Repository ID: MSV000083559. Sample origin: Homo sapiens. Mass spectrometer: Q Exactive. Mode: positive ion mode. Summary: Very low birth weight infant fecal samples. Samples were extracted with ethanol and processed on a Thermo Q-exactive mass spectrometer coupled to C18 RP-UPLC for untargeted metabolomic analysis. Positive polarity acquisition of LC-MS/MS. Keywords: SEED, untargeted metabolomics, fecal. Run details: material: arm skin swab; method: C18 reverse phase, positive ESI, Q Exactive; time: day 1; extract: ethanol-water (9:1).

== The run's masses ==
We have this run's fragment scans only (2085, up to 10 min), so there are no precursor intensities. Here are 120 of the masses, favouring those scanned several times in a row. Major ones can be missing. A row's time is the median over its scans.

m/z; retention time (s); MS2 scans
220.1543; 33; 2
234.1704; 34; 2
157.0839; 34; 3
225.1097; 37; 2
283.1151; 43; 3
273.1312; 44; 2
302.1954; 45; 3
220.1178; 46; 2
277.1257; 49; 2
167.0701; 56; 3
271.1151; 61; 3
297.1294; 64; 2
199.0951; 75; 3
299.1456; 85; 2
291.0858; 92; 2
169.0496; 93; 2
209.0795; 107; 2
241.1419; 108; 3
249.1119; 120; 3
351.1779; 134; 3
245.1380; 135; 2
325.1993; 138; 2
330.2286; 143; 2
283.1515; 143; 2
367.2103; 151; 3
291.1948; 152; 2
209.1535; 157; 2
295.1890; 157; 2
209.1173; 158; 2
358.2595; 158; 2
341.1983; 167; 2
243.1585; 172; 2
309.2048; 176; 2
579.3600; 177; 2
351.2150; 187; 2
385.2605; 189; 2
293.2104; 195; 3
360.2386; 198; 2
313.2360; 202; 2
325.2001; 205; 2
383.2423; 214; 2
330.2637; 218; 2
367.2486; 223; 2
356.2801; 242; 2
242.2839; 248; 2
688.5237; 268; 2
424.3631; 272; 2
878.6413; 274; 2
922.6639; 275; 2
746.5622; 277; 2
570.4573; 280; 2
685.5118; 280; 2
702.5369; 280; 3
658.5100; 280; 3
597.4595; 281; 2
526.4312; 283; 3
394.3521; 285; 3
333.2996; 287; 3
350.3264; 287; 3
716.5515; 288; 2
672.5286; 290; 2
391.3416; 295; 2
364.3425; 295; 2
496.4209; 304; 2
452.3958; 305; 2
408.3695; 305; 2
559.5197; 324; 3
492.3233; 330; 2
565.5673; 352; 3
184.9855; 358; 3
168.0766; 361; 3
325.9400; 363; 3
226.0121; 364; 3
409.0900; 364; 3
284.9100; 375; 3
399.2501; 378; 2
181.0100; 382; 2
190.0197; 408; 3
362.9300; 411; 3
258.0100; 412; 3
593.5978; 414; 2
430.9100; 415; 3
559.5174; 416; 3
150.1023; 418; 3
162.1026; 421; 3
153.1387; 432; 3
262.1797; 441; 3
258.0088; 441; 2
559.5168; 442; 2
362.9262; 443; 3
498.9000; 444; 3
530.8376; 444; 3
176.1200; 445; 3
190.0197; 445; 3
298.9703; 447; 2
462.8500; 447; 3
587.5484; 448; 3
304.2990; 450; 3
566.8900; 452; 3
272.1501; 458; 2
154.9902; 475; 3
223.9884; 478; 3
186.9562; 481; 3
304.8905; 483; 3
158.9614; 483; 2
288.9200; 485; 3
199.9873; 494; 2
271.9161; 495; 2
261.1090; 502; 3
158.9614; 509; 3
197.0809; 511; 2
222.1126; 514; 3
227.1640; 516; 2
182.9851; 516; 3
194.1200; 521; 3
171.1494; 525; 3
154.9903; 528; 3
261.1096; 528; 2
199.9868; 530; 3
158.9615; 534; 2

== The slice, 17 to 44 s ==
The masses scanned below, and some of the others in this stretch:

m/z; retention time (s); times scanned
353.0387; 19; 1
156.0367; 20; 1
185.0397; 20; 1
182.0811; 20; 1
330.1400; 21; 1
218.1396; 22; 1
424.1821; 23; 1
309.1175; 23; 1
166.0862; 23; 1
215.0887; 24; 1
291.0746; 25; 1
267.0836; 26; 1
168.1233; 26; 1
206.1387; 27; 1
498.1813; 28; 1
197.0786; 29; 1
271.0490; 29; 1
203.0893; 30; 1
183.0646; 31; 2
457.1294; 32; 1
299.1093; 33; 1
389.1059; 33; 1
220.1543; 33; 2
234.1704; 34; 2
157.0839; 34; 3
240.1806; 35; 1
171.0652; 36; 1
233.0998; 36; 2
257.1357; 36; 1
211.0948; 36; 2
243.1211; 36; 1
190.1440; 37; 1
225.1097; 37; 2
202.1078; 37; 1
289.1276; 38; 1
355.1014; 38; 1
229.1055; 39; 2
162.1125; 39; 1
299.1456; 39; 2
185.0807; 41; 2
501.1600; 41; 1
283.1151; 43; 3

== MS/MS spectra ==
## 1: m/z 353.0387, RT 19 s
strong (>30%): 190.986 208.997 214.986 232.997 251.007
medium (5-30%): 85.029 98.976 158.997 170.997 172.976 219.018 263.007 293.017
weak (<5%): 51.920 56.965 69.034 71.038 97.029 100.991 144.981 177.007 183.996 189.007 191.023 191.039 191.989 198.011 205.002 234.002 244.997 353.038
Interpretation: Likely metal adduct ion.

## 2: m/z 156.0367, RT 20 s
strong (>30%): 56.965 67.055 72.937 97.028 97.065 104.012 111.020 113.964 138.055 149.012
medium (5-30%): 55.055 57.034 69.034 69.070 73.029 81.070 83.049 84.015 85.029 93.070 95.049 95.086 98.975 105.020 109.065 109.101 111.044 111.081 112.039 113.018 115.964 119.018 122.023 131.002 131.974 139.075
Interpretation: Not annotated.

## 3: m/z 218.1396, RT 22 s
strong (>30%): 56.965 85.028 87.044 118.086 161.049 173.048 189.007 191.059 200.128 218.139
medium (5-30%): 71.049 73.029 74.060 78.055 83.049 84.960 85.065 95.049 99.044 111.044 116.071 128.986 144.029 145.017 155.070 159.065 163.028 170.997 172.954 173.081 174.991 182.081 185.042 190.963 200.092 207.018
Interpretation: Ion formula probably C10H20NO4+.
Peaks:
71.049 C4H7O+ (loss of C6H13NO3)
73.029 C3H5O2+ (loss of C7H15NO2)
74.060 C3H8NO+ (loss of C7H12O3)
78.055 C2H8NO2+ (loss of C8H12O2)
83.049 C5H7O+ (loss of C5H13NO3)
85.028 C4H5O2+ (loss of C6H15NO2)
85.065 C5H9O+ (loss of C5H11NO3)
87.044 C4H7O2+ (loss of C6H13NO2)
95.049 C6H7O+
99.044 C5H7O2+ (loss of C5H13NO2)
111.044 C6H7O2+
116.071 C5H10NO2+ (loss of C5H10O2)
118.086 C5H12NO2+ (loss of C5H8O2)
155.070 C8H11O3+
159.065 C7H11O4+ (loss of C3H9N)
173.081 C8H13O4+ (loss of C2H7N)
200.128 C10H18NO3+ (loss of H2O)
218.139 C10H20NO4+ (precursor)

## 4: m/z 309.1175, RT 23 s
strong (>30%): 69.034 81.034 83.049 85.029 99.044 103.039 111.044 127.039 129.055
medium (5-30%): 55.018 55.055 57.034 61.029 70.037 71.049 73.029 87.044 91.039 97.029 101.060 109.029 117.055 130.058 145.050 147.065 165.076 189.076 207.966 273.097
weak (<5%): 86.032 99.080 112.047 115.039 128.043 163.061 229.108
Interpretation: The ion is C12H21O9+.
Peaks:
55.018 C3H3O+
55.055 C4H7+
57.034 C3H5O+
61.029 C2H5O2+
69.034 C4H5O+
71.049 C4H7O+
73.029 C3H5O2+
81.034 C5H5O+
83.049 C5H7O+
85.029 C4H5O2+
87.044 C4H7O2+
91.039 C3H7O3+
97.029 C5H5O2+
99.044 C5H7O2+
101.060 C5H9O2+
103.039 C4H7O3+
109.029 C6H5O2+
111.044 C6H7O2+ (loss of C6H14O7)
117.055 C5H9O3+ (loss of C7H12O6)
127.039 C6H7O3+ (loss of C6H14O6)
129.055 C6H9O3+ (loss of C6H12O6)
145.050 C6H9O4+ (loss of C6H12O5)
147.065 C6H11O4+ (loss of C6H10O5)
165.076 C6H13O5+ (loss of C6H8O4)
189.076 C8H13O5+ (loss of C4H8O4)
273.097 C12H17O7+ (loss of 2 H2O)

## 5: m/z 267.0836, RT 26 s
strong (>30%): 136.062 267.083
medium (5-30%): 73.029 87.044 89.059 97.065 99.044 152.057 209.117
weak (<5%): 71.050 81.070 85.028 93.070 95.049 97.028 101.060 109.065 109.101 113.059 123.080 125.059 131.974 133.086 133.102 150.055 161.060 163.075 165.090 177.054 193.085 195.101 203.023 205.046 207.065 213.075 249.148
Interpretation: Ion formula probably C11H16NaO6+.

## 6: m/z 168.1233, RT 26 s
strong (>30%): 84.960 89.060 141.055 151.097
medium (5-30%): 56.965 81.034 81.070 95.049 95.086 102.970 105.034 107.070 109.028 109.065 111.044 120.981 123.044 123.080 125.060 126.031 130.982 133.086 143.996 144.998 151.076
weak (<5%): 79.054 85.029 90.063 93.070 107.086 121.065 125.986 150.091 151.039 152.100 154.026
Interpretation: [M+NH4]+ of C6H14O4; best candidate, uncertain: Triethylene glycol, OCCOCCOCCO. Much of the strong signal is not assigned to this ion.

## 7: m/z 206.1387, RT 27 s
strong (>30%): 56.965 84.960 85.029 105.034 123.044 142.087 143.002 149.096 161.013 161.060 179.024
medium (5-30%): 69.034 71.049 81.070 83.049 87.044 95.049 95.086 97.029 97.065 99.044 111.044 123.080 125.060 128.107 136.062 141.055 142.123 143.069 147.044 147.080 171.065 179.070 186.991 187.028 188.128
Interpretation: Ion formula probably C9H20NO4+.

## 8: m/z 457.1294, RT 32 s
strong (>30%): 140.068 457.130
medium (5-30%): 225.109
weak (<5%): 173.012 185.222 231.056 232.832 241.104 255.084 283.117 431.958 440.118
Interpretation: Ion formula probably C18H26NaO12+. This ion alone may not settle the call.

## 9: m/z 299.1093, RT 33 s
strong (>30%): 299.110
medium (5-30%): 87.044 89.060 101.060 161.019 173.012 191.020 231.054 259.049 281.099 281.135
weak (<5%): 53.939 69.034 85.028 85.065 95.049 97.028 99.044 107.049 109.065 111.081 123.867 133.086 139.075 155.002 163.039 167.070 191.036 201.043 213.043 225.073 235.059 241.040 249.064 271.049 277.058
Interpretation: Probably not a sample metabolite as such: calcium adduct ion, CaC12H23N2O2S+.

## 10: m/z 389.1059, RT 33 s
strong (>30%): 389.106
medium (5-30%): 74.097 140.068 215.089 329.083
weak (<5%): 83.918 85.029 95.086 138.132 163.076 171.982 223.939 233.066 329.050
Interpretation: Ion formula probably C14H22NaO11+. This ion alone may not settle the call.

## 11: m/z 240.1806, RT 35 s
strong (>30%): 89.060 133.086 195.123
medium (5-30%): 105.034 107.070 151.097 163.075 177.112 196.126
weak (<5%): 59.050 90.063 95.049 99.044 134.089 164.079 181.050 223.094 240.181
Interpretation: [M+NH4]+ of C10H22O5, probably 3,6,9,12-Tetraoxatetradecan-1-ol, CCOCCOCCOCCOCCO.
Peaks:
89.060 C4H9O2+
107.070 C4H11O3+ from *OCCOCCO
151.097 C6H15O4+ from *OCCOCCOCCO
177.112 C8H17O4+
195.123 C8H19O5+ (loss of C2H7N)
240.181 C10H26NO5+ (precursor)
Candidates for C10H22O5 [M+NH4]+, with the chance of each:
73% 3,6,9,12-Tetraoxatetradecan-1-ol, CCOCCOCCOCCOCCO
27% not listed

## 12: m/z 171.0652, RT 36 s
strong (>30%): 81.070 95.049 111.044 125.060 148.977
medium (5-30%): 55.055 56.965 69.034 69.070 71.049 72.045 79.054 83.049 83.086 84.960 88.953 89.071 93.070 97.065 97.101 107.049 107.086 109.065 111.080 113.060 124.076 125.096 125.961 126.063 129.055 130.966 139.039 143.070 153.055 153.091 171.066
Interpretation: Likely formula C8H10O4 ([M+H]+, ion C8H11O4+).
Peaks:
55.055 C4H7+ (loss of C4H4O4)
69.034 C4H5O+ (loss of C4H6O3)
69.070 C5H9+ (loss of C3H2O4)
71.049 C4H7O+ (loss of C4H4O3)
79.054 C6H7+ (loss of C2H4O4)
81.070 C6H9+ (loss of C2H2O4)
83.049 C5H7O+ (loss of C3H4O3)
83.086 C6H11+ (loss of C2O4)
93.070 C7H9+ (loss of CH2O4)
95.049 C6H7O+ (loss of C2H4O3)
97.065 C6H9O+ (loss of C2H2O3)
107.049 C7H7O+ (loss of CH2O2 + H2O)
109.065 C7H9O+ (loss of CH2O3)
111.044 C6H7O2+ (loss of C2H4O2)
113.060 C6H9O2+ (loss of C2H2O2)
125.060 C7H9O2+ (loss of CH2O2)
129.055 C6H9O3+ (loss of C2H2O)
139.039 C7H7O3+ (loss of CH4O)
143.070 C7H11O3+ (loss of CO)
153.055 C8H9O3+ (loss of H2O)
171.066 C8H11O4+ (precursor)

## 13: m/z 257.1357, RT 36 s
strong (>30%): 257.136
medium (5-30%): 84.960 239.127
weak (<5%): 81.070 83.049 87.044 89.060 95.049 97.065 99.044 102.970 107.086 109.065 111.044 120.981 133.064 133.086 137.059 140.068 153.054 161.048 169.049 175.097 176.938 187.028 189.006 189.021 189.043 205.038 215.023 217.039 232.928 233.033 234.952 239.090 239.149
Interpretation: By mass alone: 107.086 C8H11+, 89.060 C4H9O2+, 87.044 C4H7O2+, 81.070 C6H9+.

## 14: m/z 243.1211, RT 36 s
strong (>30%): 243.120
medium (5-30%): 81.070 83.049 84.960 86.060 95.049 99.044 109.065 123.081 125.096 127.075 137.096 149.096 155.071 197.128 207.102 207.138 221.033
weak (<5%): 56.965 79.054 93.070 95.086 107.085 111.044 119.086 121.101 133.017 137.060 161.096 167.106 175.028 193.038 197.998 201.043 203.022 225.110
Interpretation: Losses from the precursor: H2O to 225.110. By mass alone: 119.086 C9H11+, 111.044 C6H7O2+, 107.085 C8H11+, 95.086 C7H11+, 93.070 C7H9+, 86.060 C4H8NO+, 81.070 C6H9+, 79.054 C6H7+.

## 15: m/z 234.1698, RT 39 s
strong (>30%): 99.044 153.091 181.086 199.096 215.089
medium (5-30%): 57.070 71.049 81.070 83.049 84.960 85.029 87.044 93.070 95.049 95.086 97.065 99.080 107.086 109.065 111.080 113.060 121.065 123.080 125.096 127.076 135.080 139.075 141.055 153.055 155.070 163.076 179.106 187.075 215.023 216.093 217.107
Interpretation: Likely formula C11H20O4 ([M+NH4]+, ion C11H24NO4+).

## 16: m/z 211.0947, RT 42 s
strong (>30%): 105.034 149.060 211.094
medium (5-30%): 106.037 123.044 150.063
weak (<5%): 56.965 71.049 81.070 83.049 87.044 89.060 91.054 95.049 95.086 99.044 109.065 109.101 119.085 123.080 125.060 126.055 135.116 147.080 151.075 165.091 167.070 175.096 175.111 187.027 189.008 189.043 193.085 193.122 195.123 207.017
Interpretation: Formula candidates: C9H16NaO4+ 0.09.

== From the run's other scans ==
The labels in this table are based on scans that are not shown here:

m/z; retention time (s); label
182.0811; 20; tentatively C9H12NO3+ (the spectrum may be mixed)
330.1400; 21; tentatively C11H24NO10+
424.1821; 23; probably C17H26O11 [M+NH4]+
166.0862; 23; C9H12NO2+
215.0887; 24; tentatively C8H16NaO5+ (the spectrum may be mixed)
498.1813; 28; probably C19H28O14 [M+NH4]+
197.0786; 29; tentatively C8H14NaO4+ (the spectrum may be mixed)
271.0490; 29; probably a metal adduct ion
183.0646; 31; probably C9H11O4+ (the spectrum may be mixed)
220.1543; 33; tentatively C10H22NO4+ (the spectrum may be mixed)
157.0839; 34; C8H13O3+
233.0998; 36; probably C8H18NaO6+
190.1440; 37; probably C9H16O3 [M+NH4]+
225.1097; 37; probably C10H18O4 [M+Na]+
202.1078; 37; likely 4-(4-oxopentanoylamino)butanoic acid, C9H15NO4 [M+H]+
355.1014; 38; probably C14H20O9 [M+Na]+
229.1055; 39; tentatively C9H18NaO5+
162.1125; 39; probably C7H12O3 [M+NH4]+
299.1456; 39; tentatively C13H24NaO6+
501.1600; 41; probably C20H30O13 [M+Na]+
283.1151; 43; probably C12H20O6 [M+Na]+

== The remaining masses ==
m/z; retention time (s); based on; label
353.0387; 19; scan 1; probably a metal adduct ion
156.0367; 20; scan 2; unlabelled
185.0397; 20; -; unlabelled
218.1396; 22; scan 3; tentatively C10H20NO4+
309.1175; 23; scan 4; C12H21O9+
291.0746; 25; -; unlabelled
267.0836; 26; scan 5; tentatively C11H16NaO6+
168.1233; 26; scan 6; tentatively Triethylene glycol, C6H14O4 [M+NH4]+ (the spectrum may be mixed), usually a lab contaminant
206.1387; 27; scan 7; tentatively C9H20NO4+
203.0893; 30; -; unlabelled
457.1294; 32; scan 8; tentatively C18H26NaO12+
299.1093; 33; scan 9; probably a calcium adduct ion
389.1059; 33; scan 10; tentatively C14H22NaO11+
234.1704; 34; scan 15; probably C11H20O4 [M+NH4]+
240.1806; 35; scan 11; likely 3,6,9,12-Tetraoxatetradecan-1-ol, C10H22O5 [M+NH4]+, usually a lab contaminant
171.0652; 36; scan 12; probably C8H10O4 [M+H]+
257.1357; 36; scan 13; unlabelled
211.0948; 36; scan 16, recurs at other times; unlabelled (perhaps background, or a peak's tail)
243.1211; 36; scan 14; unlabelled
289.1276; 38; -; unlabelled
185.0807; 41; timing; probably [M+H-NH3]+ of the molecule that gives 202.1078 (likely 4-(4-oxopentanoylamino)butanoic acid)

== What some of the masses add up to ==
- At 37 s, 2 masses probably come from one molecule, likely 4-(4-oxopentanoylamino)butanoic acid (C9H15NO4): 202.1078 [M+H]+ and 185.0807 [M+H-NH3]+.